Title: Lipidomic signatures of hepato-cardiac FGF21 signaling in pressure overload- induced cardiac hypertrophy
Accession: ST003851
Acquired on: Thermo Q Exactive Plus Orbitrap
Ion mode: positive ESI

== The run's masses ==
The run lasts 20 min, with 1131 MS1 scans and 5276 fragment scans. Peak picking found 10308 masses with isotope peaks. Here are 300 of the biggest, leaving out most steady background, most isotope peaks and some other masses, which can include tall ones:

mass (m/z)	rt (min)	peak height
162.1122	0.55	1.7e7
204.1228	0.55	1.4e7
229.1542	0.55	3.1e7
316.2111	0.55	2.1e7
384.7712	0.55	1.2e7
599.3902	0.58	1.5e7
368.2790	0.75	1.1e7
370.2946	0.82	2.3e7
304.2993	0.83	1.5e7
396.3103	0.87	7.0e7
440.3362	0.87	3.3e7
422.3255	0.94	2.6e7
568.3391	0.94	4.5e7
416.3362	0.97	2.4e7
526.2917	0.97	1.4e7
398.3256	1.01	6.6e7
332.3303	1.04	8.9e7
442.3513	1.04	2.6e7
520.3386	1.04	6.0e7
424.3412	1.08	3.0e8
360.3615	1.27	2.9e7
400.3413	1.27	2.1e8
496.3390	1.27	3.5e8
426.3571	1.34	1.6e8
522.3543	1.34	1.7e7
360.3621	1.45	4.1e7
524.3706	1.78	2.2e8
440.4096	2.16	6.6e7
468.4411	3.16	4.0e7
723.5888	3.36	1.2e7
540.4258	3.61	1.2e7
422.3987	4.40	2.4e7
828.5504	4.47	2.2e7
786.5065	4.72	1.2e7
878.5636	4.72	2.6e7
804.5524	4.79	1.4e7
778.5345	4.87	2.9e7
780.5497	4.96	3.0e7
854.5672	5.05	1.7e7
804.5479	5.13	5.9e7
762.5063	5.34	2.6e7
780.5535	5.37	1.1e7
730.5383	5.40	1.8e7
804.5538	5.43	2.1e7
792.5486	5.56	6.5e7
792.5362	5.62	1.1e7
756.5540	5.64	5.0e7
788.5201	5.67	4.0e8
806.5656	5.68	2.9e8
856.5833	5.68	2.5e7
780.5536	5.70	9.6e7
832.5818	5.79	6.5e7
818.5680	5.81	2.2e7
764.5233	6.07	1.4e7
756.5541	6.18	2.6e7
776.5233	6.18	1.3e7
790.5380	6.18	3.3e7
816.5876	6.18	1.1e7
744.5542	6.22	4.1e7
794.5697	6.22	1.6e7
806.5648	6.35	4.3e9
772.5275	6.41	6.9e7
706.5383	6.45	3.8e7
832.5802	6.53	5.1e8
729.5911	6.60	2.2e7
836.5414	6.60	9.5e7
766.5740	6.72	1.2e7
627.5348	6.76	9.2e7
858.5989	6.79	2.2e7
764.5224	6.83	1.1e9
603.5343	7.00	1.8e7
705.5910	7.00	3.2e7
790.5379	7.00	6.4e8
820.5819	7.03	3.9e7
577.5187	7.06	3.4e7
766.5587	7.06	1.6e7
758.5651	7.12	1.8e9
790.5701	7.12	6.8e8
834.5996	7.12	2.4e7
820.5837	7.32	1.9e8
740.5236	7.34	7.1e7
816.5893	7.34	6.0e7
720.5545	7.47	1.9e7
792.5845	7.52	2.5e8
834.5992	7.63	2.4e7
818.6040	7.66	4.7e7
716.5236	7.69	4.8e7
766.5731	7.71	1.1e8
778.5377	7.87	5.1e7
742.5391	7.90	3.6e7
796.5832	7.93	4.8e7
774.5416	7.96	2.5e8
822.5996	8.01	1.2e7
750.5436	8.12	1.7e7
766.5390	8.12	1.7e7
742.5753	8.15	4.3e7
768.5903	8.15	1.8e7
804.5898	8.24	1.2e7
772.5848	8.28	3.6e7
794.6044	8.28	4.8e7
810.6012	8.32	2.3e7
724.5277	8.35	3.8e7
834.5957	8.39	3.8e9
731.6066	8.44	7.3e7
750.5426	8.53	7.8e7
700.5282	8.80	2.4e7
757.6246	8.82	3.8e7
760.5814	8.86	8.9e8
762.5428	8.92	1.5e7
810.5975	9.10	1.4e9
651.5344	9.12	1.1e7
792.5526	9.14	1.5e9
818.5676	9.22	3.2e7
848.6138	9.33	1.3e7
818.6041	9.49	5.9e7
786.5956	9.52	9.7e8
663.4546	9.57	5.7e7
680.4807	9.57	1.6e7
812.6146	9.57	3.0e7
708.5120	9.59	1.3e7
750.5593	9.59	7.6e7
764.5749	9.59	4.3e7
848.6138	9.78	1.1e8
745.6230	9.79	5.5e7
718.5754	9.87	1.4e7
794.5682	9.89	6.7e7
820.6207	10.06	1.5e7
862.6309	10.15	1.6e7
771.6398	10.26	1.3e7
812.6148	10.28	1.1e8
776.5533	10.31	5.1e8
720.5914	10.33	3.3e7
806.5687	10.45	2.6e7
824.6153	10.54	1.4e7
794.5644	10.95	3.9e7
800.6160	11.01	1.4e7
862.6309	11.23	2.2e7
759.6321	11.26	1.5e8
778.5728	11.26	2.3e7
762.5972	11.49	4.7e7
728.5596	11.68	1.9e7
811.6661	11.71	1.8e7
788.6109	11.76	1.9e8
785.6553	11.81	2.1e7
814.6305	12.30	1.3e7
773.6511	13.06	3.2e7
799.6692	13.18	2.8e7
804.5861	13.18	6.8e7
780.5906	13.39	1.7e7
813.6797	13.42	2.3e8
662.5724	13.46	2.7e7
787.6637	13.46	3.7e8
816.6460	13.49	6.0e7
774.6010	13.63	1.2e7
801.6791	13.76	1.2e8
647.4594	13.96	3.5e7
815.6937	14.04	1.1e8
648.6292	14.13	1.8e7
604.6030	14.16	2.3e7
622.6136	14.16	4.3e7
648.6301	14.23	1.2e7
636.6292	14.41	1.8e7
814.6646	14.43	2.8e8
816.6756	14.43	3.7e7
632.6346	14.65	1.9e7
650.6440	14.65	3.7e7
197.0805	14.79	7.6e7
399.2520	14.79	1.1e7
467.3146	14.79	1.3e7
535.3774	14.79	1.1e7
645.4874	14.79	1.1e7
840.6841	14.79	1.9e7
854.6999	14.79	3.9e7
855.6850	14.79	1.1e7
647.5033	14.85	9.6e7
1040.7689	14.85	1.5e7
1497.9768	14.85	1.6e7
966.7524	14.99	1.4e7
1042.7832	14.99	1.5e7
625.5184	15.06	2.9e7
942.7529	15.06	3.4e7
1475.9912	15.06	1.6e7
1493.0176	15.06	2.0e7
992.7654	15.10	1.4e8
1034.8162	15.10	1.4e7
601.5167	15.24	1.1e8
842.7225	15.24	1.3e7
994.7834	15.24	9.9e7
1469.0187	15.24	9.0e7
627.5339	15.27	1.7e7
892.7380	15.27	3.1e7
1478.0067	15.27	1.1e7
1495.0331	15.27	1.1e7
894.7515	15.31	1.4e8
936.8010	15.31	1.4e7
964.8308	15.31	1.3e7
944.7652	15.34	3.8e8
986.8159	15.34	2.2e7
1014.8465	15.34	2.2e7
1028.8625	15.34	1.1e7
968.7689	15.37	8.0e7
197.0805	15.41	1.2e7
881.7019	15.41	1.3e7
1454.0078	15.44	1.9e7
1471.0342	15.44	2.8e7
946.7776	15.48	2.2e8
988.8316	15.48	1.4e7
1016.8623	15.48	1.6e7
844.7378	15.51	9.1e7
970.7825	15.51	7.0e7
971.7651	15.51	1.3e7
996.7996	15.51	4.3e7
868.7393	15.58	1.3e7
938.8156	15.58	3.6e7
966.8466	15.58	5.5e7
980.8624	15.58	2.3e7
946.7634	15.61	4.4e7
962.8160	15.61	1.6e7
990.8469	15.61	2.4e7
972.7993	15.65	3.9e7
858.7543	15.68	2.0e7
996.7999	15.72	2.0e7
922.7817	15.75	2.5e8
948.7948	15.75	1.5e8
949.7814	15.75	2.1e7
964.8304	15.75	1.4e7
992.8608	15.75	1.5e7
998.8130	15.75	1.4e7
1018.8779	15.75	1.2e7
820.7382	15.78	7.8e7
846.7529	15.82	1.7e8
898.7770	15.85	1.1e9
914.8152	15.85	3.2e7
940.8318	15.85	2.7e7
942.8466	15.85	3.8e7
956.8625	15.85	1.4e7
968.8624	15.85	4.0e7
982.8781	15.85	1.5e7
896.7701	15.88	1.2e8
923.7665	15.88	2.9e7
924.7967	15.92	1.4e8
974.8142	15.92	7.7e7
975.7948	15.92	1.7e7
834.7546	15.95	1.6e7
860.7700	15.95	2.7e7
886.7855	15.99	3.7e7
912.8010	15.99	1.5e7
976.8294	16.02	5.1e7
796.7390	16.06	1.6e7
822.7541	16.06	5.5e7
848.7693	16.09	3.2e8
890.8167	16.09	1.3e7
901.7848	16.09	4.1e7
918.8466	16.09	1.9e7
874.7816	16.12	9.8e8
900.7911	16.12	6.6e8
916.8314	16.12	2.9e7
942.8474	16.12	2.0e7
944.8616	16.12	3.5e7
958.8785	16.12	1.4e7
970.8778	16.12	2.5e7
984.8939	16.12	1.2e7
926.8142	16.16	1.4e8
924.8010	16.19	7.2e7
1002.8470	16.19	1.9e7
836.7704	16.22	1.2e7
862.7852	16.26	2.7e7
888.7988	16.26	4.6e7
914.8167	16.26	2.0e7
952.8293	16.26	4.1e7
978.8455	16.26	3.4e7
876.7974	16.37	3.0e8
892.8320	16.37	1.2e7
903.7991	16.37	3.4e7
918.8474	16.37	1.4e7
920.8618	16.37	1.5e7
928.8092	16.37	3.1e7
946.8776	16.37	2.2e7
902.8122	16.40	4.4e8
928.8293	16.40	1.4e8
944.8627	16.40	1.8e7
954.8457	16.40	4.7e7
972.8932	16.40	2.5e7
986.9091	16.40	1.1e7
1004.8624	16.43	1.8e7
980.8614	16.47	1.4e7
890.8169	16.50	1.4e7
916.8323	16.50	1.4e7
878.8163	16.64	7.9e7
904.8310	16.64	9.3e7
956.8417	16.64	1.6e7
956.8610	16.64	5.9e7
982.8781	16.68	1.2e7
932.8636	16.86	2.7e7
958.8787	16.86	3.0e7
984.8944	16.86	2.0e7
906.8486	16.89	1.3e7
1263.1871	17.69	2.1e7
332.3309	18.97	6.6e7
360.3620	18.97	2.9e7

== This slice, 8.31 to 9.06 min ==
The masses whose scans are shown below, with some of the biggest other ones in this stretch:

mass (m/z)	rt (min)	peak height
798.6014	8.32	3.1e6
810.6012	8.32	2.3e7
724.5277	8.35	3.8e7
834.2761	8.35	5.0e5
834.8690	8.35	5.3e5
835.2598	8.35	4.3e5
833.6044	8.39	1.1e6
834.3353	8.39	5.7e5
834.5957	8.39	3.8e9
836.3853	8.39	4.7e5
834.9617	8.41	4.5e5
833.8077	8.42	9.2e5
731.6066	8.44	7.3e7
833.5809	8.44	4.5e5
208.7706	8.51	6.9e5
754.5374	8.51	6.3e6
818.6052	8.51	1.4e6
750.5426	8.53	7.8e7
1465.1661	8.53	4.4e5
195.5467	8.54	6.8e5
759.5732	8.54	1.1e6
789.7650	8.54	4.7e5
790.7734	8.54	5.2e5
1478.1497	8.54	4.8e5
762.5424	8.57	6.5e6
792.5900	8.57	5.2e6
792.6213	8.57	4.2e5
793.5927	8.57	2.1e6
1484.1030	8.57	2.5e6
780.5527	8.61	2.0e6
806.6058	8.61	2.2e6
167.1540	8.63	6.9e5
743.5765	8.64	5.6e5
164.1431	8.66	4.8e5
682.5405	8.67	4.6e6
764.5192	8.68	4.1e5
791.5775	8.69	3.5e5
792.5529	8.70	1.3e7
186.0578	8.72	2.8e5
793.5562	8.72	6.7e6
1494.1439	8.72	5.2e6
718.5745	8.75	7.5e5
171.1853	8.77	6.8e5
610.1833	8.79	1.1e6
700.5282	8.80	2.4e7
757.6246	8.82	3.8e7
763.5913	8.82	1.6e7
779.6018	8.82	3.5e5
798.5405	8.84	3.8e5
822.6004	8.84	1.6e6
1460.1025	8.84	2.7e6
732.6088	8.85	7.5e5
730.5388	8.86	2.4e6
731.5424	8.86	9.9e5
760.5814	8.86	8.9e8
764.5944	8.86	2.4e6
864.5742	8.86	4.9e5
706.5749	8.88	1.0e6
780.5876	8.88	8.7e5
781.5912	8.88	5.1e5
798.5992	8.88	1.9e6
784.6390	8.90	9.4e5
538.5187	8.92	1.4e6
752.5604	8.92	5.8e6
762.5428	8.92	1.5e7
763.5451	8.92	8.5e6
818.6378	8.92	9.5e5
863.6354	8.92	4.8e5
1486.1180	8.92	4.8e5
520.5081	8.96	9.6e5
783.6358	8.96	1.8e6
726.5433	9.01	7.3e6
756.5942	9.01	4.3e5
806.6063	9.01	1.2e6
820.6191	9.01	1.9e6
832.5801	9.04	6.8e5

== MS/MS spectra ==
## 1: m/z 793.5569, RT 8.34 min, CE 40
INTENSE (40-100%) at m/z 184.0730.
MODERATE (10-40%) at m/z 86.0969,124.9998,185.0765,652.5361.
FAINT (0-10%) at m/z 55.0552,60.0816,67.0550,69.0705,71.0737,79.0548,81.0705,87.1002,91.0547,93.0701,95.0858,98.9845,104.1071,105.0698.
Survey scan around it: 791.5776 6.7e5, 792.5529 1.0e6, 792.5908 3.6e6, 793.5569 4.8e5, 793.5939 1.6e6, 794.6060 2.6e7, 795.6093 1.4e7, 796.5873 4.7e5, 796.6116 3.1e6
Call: Ion formula C45H79NO8P+; adduct and structure open. Estimated probability 0.97. Likely class: Glycerophospholipids. What was isolated is the M+1 isotope of that ion. The spectrum may be mixed.

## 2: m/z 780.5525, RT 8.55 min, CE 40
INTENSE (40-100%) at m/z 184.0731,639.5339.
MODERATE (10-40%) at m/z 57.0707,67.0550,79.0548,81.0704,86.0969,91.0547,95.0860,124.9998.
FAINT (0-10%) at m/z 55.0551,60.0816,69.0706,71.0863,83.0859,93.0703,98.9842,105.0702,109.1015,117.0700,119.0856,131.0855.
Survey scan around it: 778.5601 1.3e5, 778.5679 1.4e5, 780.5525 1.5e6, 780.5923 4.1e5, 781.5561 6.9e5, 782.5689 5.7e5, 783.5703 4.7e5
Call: Ion formula C44H79NO8P+; adduct and structure open. Estimated probability 0.98. Likely class: Glycerophospholipids.
Peaks:
  55.0551 C4H7+
  57.0707 C4H9+
  60.0816 C3H10N+
  67.0550 C5H7+
  69.0706 C5H9+
  71.0863 C5H11+
  79.0548 C6H7+
  81.0704 C6H9+
  83.0859 C6H11+
  86.0969 C5H12N+
  91.0547 C7H7+
  93.0703 C7H9+
  95.0860 C7H11+
  98.9842 H4O4P+
  105.0702 C8H9+
  109.1015 C8H13+
  117.0700 C9H9+
  119.0856 C9H11+
  124.9998 C2H6O4P+
  131.0855 C10H11+
  184.0731 C5H15NO4P+

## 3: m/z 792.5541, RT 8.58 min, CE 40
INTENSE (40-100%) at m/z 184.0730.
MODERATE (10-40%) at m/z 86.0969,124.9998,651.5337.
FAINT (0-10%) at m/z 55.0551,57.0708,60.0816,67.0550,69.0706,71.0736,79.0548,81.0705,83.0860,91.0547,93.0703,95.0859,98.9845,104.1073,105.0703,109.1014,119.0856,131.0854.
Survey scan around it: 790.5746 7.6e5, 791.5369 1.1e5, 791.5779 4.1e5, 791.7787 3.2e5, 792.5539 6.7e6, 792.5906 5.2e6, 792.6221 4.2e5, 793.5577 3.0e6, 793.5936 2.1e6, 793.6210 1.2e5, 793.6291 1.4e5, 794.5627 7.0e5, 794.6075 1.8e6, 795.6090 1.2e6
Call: Best ion formula, uncertain: C45H79NO8P+. Estimated probability 0.85. Likely class: Glycerophospholipids.
Peaks:
  60.0816 C3H10N+
  67.0550 C5H7+
  79.0548 C6H7+
  81.0705 C6H9+
  86.0969 C5H12N+
  91.0547 C7H7+
  93.0703 C7H9+
  95.0859 C7H11+
  98.9845 H4O4P+
  124.9998 C2H6O4P+
  184.0730 C5H15NO4P+

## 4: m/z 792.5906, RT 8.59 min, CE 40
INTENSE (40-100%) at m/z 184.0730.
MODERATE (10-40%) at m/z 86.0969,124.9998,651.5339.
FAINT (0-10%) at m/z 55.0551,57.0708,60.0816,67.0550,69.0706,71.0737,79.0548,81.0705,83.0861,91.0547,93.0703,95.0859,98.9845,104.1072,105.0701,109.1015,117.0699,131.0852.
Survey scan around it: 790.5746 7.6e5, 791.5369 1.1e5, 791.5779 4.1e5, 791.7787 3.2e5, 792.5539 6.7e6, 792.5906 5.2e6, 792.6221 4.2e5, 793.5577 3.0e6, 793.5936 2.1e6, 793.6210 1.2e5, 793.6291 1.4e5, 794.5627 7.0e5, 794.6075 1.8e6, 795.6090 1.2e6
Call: Likely the lipid PC O-38:6 (C46H82NO7P, [M+H]+). Estimated probability 0.89. The spectrum may be mixed.
Peaks:
  60.0816 C3H10N+
  67.0550 C5H7+
  79.0548 C6H7+
  81.0705 C6H9+
  86.0969 C5H12N+
  91.0547 C7H7+
  95.0859 C7H11+
  98.9845 H4O4P+
  124.9998 C2H6O4P+
  184.0730 C5H15NO4P+

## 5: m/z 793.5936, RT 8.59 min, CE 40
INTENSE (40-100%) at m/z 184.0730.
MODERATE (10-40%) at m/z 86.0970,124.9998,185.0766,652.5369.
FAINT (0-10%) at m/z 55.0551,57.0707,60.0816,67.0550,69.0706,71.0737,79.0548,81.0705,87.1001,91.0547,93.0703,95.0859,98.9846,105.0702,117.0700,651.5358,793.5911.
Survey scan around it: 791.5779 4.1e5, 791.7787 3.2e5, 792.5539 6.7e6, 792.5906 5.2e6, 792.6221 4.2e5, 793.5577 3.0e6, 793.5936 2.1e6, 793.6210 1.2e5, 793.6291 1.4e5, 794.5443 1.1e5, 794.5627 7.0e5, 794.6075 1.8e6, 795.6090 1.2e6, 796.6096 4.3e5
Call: Likely the lipid PC O-38:6 (C46H82NO7P, [M+H]+). What was isolated is the M+1 isotope of that ion. Estimated probability 0.82. The spectrum may be mixed.

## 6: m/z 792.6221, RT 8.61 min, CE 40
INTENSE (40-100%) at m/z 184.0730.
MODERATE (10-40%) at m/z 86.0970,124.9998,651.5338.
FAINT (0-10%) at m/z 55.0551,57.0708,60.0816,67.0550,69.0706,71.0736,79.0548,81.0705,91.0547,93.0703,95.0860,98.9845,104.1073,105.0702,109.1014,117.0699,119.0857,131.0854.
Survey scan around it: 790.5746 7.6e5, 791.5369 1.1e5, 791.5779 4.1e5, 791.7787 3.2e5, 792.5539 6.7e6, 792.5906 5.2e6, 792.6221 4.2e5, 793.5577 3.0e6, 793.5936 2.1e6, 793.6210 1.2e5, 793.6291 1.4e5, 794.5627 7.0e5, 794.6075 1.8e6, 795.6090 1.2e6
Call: Low-mass fragments fit 91.0547 C7H7+, 86.0970 C5H12N+, 81.0705 C6H9+, 67.0550 C5H7+, 60.0816 C3H10N+. No confident formula. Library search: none. The spectrum may be mixed.

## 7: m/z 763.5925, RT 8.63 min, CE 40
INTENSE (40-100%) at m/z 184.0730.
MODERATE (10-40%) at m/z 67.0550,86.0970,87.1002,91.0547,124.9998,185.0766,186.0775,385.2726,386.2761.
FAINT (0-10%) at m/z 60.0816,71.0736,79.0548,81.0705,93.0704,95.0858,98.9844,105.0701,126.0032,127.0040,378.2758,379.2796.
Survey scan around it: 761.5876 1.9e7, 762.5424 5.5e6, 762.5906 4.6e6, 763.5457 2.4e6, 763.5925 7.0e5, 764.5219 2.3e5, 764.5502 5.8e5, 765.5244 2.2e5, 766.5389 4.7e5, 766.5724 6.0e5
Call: Low-mass fragments fit 93.0704 C7H9+, 91.0547 C7H7+, 86.0970 C5H12N+, 81.0705 C6H9+, 79.0548 C6H7+, 67.0550 C5H7+, 60.0816 C3H10N+. No confident formula. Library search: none. The spectrum may be mixed.

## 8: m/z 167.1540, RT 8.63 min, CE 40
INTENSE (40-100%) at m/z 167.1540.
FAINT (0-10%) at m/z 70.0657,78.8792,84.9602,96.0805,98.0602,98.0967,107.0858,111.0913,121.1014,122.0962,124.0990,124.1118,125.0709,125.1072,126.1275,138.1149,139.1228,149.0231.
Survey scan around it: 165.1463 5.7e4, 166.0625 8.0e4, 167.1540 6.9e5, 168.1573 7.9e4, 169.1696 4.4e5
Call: Ion formula C10H19N2+; adduct and structure open. Estimated probability 0.99.
Peaks:
  70.0657 C4H8N+
  96.0805 C6H10N+
  98.0967 C6H12N+
  107.0858 C8H11+
  111.0913 C6H11N2+
  121.1014 C9H13+
  122.0962 C8H12N+
  124.1118 C8H14N+
  125.1072 C7H13N2+
  126.1275 C8H16N+
  139.1228 C8H15N2+
  167.1540 C10H19N2+ (precursor)

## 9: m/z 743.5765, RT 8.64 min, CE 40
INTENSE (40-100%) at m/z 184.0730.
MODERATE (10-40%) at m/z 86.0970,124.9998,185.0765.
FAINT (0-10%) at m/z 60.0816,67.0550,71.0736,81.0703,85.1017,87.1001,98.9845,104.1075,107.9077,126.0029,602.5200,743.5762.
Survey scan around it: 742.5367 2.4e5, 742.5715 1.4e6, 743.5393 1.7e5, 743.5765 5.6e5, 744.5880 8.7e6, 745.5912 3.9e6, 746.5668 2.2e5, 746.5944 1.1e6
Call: Likely the lipid PC O-34:3 (C42H80NO7P, [M+H]+). What was isolated is the M+1 isotope of that ion. Estimated probability 0.80.

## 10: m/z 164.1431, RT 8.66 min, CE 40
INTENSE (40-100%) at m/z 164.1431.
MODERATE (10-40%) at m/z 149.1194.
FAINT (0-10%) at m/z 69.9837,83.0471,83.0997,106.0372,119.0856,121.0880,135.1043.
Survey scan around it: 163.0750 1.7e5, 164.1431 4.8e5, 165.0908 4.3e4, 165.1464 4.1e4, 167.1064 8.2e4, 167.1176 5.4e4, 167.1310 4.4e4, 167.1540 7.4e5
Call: Ion formula C11H18N+; adduct and structure open. A better scan would help confirm this.

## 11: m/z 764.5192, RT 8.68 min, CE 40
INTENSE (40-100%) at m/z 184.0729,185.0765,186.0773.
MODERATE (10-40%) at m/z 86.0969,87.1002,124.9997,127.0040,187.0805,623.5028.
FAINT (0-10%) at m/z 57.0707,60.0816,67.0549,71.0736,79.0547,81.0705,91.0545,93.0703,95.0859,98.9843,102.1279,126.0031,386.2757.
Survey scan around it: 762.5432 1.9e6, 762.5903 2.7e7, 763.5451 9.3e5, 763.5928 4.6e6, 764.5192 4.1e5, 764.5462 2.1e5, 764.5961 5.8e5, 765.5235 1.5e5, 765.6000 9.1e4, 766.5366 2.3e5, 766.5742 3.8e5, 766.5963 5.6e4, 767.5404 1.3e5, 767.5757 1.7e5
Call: Best ion formula, uncertain: C43H75NO8P+. Estimated probability 0.82. Likely class: Glycerophospholipids. The spectrum may be mixed.
Peaks:
  60.0816 C3H10N+
  67.0549 C5H7+
  79.0547 C6H7+
  81.0705 C6H9+
  86.0969 C5H12N+
  91.0545 C7H7+
  95.0859 C7H11+
  98.9843 H4O4P+
  102.1279 C6H16N+
  124.9997 C2H6O4P+
  127.0040 C5H3O4+
  184.0729 C5H15NO4P+
  186.0773 C8H12NO4+

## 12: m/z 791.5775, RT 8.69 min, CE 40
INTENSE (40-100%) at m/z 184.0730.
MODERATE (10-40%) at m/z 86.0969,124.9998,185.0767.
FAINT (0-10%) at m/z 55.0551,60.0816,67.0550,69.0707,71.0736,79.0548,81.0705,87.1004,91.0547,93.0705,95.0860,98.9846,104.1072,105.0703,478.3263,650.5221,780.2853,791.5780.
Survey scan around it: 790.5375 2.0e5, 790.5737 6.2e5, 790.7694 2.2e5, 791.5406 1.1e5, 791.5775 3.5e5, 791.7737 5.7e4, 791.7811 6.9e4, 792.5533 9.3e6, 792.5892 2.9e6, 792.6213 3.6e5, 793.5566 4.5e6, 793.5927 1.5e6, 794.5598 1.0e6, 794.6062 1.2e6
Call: Likely the lipid PC O-38:7 (C46H80NO7P, [M+H]+). What was isolated is the M+1 isotope of that ion. Estimated probability 0.88.

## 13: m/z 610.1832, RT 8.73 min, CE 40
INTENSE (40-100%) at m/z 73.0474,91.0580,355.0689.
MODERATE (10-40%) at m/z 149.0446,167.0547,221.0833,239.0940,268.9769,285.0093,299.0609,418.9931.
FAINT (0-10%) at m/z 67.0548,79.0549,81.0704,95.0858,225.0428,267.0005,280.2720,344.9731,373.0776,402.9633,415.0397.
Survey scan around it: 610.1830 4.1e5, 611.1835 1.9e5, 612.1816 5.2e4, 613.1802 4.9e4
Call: Likely siloxane background ion. Estimated probability 0.95.

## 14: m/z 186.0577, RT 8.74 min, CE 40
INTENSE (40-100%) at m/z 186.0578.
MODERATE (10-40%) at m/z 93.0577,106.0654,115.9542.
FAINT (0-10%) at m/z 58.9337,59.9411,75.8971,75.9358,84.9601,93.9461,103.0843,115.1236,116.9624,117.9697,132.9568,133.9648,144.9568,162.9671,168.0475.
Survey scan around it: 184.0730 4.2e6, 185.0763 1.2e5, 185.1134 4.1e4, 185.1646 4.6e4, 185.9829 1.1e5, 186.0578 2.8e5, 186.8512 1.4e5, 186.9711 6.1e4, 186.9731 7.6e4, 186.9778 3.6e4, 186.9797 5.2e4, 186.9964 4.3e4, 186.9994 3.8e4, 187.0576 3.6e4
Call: Precursor loses H2O to 168.0475. Low-mass fragments fit 106.0654 C7H8N+. No confident formula. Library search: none.

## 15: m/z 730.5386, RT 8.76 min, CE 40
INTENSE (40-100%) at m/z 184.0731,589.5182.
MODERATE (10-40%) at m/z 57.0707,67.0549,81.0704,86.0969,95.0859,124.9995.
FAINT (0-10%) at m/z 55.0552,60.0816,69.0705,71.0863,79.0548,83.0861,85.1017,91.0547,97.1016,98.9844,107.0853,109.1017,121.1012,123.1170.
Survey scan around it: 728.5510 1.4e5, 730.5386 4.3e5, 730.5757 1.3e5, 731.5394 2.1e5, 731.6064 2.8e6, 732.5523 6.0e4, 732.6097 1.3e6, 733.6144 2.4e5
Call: Ion formula C40H77NO8P+; adduct and structure open. Estimated probability 1.00. Likely class: Glycerophospholipids.
Peaks:
  55.0552 C4H7+
  57.0707 C4H9+
  60.0816 C3H10N+
  67.0549 C5H7+
  69.0705 C5H9+
  71.0863 C5H11+
  79.0548 C6H7+
  81.0704 C6H9+
  83.0861 C6H11+
  86.0969 C5H12N+
  91.0547 C7H7+
  95.0859 C7H11+
  97.1016 C7H13+
  98.9844 H4O4P+
  109.1017 C8H13+
  123.1170 C9H15+
  124.9995 C2H6O4P+
  184.0731 C5H15NO4P+
  589.5182 C38H69O4+

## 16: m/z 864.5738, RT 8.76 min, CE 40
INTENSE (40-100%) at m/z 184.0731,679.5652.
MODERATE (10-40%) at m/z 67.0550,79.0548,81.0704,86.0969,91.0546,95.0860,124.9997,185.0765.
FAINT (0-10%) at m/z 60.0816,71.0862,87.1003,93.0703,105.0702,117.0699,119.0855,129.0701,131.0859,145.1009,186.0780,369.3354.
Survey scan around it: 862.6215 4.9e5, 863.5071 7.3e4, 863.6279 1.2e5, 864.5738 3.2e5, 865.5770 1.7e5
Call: phosphatidylserine; PS 42:6; C48H82NO10P; [M+H]+.
Peaks:
  67.0550 C5H7+
  71.0862 C5H11+
  79.0548 C6H7+
  81.0704 C6H9+
  91.0546 C7H7+
  93.0703 C7H9+
  95.0860 C7H11+
  105.0702 C8H9+
  117.0699 C9H9+
  119.0855 C9H11+
  131.0859 C10H11+
  369.3354 C23H45O3+

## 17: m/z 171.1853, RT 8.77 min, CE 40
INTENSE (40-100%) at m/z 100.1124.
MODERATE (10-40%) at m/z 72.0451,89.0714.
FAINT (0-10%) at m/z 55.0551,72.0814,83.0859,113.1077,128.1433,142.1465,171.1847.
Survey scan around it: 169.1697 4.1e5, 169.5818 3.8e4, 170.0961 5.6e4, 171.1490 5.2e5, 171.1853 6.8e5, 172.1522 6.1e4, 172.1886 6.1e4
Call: Ion C10H23N2+, likely [M+H]+ of C10H22N2; structure open. Estimated probability 0.89.
Peaks:
  55.0551 C4H7+
  72.0814 C4H10N+
  100.1124 C6H14N+
  128.1433 C8H18N+
  171.1847 C10H23N2+ (precursor)

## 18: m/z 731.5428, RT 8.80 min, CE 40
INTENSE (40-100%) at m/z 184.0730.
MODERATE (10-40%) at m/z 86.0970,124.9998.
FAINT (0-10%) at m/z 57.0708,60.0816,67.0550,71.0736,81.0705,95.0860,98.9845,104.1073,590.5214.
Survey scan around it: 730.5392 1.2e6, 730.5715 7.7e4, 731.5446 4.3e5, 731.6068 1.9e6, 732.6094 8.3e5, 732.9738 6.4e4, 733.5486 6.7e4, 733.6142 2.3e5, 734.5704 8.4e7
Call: Low-mass fragments fit 86.0970 C5H12N+, 60.0816 C3H10N+. No confident formula. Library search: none. The spectrum may be mixed.

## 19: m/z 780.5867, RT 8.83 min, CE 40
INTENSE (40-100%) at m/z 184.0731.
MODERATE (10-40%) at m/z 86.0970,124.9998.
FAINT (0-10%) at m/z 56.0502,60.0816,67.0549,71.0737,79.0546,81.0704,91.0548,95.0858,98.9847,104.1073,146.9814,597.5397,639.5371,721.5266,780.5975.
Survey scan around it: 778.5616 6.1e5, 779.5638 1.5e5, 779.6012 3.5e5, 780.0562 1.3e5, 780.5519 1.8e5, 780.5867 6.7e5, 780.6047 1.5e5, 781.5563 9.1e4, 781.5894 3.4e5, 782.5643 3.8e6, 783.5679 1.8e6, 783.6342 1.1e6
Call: Ion C45H83NO7P+, likely [M+H]+ of C45H82NO7P; structure open. Estimated probability 0.94. Likely class: Glycerophospholipids.
Peaks:
  60.0816 C3H10N+
  86.0970 C5H12N+
  98.9847 H4O4P+
  124.9998 C2H6O4P+
  184.0731 C5H15NO4P+
  780.5975 C45H83NO7P+ (precursor)

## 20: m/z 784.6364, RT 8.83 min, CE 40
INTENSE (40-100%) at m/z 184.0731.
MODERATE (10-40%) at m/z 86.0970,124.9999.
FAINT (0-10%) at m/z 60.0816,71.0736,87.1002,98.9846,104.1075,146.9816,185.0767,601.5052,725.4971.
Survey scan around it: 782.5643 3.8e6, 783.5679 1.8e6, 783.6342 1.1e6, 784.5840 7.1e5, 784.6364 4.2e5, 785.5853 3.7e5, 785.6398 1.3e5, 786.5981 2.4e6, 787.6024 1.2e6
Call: Likely the lipid SM 40:3;O2 (C45H87N2O6P, [M+H]+). What was isolated is the M+1 isotope of that ion. Estimated probability 0.78. The spectrum may be mixed.

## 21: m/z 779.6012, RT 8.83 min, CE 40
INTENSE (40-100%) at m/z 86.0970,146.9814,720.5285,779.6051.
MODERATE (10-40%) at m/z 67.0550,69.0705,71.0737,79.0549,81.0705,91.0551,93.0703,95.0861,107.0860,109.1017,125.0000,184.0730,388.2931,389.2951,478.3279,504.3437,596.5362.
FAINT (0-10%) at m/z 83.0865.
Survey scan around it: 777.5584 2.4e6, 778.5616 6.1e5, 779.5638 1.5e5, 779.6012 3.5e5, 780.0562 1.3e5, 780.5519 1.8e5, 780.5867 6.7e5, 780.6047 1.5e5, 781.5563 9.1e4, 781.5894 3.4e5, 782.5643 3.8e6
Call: Likely the lipid SM 38:2;O2 (C43H85N2O6P, [M+Na]+). Estimated probability 0.88.
Peaks:
  67.0550 C5H7+
  69.0705 C5H9+
  79.0549 C6H7+
  81.0705 C6H9+
  83.0865 C6H11+
  86.0970 C5H12N+
  91.0551 C7H7+
  93.0703 C7H9+
  95.0861 C7H11+
  107.0860 C8H11+
  109.1017 C8H13+
  720.5285 C40H76NNaO6P+
  779.6051 C43H85N2NaO6P+ (precursor)

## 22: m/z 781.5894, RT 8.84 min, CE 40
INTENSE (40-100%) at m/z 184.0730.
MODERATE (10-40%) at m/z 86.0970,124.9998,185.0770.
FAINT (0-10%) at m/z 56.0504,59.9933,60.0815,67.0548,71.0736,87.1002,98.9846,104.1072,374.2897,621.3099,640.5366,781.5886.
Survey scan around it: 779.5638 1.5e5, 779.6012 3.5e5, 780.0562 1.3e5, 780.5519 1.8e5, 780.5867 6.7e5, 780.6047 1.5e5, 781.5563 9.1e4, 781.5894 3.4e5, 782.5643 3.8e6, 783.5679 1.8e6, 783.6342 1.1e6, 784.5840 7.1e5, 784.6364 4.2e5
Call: Best ion formula, uncertain: C45H83NO7P+.

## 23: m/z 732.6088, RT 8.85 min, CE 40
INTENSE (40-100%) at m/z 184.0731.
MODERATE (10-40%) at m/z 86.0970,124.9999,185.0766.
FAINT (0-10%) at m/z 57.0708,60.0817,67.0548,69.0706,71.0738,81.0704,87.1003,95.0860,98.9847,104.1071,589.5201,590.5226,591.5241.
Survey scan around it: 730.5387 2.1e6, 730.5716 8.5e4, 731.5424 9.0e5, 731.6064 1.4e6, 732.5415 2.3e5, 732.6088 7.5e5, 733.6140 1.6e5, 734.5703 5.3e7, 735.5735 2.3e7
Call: Ion formula C41H84N2O6P+; adduct and structure open. What was isolated is the M+1 isotope of that ion. Estimated probability 0.98.

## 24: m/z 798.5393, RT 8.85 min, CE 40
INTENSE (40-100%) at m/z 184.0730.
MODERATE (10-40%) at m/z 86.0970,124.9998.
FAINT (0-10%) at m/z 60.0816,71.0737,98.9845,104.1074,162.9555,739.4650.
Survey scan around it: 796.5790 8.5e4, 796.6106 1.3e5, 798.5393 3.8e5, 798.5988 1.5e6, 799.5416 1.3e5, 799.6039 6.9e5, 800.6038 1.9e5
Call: Ion C42H82KNO8P+, likely [M+K]+ of C42H82NO8P; structure open. This ion alone may not settle the call. Estimated probability 0.74. The spectrum may be mixed.
Peaks:
  60.0816 C3H10N+
  86.0970 C5H12N+

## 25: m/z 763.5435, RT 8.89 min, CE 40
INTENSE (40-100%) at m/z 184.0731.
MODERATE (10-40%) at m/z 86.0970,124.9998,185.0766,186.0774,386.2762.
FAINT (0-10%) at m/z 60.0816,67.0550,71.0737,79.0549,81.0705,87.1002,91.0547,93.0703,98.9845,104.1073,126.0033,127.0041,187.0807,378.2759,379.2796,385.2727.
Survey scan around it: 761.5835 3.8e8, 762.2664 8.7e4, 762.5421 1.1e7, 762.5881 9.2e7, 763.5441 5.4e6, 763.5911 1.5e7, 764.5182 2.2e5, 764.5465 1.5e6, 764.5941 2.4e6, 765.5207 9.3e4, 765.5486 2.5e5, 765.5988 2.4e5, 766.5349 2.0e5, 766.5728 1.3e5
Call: Low-mass fragments fit 86.0970 C5H12N+, 60.0816 C3H10N+. No confident formula. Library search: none. The spectrum may be mixed.

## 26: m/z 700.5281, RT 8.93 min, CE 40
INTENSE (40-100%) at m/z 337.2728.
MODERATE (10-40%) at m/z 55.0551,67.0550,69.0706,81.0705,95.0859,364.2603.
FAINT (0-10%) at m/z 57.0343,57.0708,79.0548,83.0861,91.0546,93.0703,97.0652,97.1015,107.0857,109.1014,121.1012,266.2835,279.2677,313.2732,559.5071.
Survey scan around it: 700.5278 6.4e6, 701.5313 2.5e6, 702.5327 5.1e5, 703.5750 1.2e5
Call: Ion formula C39H75NO7P+; adduct and structure open. Estimated probability 1.00. Likely class: Glycerophospholipids.
Peaks:
  55.0551 C4H7+
  57.0343 C3H5O+
  67.0550 C5H7+
  69.0706 C5H9+
  79.0548 C6H7+
  81.0705 C6H9+
  83.0861 C6H11+
  91.0546 C7H7+
  93.0703 C7H9+
  95.0859 C7H11+
  107.0857 C8H11+
  109.1014 C8H13+
  279.2677 C19H35O+
  337.2728 C21H37O3+
  364.2603 C18H39NO4P+
  559.5071 C37H67O3+

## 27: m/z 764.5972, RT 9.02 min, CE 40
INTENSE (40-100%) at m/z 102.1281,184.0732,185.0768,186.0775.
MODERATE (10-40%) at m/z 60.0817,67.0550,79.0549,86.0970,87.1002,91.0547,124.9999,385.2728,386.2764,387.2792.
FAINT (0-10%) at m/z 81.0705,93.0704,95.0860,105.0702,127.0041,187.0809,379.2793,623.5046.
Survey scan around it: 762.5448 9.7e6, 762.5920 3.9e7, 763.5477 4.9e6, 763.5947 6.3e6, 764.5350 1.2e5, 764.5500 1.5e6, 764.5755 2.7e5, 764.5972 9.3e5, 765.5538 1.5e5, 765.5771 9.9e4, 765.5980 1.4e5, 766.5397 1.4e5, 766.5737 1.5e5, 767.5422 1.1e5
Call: Low-mass fragments fit 105.0702 C8H9+, 102.1281 C6H16N+, 95.0860 C7H11+, 93.0704 C7H9+, 91.0547 C7H7+, 86.0970 C5H12N+, 81.0705 C6H9+, 79.0549 C6H7+, 67.0550 C5H7+, 60.0817 C3H10N+. No confident formula. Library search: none. The spectrum may be mixed.

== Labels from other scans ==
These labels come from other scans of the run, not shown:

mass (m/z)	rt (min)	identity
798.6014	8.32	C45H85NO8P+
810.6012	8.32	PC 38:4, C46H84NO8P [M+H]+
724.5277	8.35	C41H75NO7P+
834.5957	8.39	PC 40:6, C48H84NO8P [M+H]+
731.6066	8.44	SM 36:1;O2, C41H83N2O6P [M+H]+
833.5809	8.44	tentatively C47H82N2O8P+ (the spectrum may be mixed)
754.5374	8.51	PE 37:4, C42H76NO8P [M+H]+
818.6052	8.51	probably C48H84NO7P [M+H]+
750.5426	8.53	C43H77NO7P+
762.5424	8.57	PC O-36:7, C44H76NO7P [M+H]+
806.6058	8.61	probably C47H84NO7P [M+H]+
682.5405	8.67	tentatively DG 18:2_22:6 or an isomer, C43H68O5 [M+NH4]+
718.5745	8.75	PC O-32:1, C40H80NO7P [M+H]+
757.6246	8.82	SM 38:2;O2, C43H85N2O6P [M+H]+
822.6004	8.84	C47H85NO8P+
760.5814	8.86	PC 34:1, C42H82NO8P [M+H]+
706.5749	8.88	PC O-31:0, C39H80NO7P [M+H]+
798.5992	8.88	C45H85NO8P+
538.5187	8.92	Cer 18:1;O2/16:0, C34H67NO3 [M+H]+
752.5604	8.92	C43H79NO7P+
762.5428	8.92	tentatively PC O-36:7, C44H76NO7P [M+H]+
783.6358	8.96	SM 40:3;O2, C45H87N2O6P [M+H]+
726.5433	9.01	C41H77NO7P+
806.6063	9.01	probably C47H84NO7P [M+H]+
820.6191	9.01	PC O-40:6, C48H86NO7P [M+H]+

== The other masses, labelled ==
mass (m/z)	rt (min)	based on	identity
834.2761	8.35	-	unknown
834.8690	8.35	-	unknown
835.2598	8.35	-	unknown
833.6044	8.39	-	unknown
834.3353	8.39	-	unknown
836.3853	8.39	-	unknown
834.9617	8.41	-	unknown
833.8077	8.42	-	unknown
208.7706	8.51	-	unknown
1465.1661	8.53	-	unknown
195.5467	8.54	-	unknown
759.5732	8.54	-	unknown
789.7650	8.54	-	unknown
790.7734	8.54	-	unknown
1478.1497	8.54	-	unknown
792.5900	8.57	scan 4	likely PC O-38:6, C46H82NO7P [M+H]+ (the spectrum may be mixed)
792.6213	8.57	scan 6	unknown
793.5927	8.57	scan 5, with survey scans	probably an isotope peak of 792.5900
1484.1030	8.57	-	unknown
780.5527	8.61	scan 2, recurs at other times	C44H79NO8P+ (perhaps background, or a peak's tail)
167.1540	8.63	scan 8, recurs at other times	C10H19N2+ (perhaps background, or a peak's tail)
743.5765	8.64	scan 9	perhaps an isotope peak of C42H81NO7P+
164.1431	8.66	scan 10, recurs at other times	probably C11H18N+ (perhaps background, or a peak's tail)
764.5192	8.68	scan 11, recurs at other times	tentatively C43H75NO8P+ (the spectrum may be mixed) (perhaps background, or a peak's tail)
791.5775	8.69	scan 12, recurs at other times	perhaps an isotope peak of C46H81NO7P+ (perhaps background, or a peak's tail)
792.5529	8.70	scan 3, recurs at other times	tentatively C45H79NO8P+ (perhaps background, or a peak's tail)
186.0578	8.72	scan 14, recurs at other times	unknown (perhaps background, or a peak's tail)
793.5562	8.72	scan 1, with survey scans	probably an isotope peak of 792.5529
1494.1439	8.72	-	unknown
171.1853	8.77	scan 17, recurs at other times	probably C10H22N2 [M+H]+ (perhaps background, or a peak's tail)
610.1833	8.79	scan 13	probably a siloxane background ion
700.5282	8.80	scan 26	C39H75NO7P+
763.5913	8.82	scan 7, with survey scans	probably an isotope peak of 760.5814
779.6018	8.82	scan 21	likely SM 38:2;O2, C43H85N2O6P [M+Na]+
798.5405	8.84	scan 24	probably C42H82NO8P [M+K]+ (the spectrum may be mixed)
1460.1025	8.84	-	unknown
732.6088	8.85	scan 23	perhaps an isotope peak of C41H84N2O6P+
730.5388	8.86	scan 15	C40H77NO8P+
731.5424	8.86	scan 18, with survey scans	probably an isotope peak of 730.5388
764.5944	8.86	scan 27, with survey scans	probably an isotope peak of 760.5814
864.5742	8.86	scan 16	PS 42:6, C48H82NO10P [M+H]+
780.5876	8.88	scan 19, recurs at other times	probably C45H82NO7P [M+H]+ (perhaps background, or a peak's tail)
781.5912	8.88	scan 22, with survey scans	probably an isotope peak of 780.5876
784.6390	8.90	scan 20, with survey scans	probably an isotope peak of 783.6358
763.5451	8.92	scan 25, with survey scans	probably an isotope peak of 762.5428
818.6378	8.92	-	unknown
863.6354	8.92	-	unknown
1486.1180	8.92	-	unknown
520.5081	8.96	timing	probably [M+H-H2O]+ of the molecule that gives 538.5187 (Cer 18:1;O2/16:0)
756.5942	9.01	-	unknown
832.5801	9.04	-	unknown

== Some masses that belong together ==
- At 8.92 min, 2 masses probably come from one molecule, Cer 18:1;O2/16:0 (C34H67NO3): 538.5187 [M+H]+ and 520.5081 [M+H-H2O]+.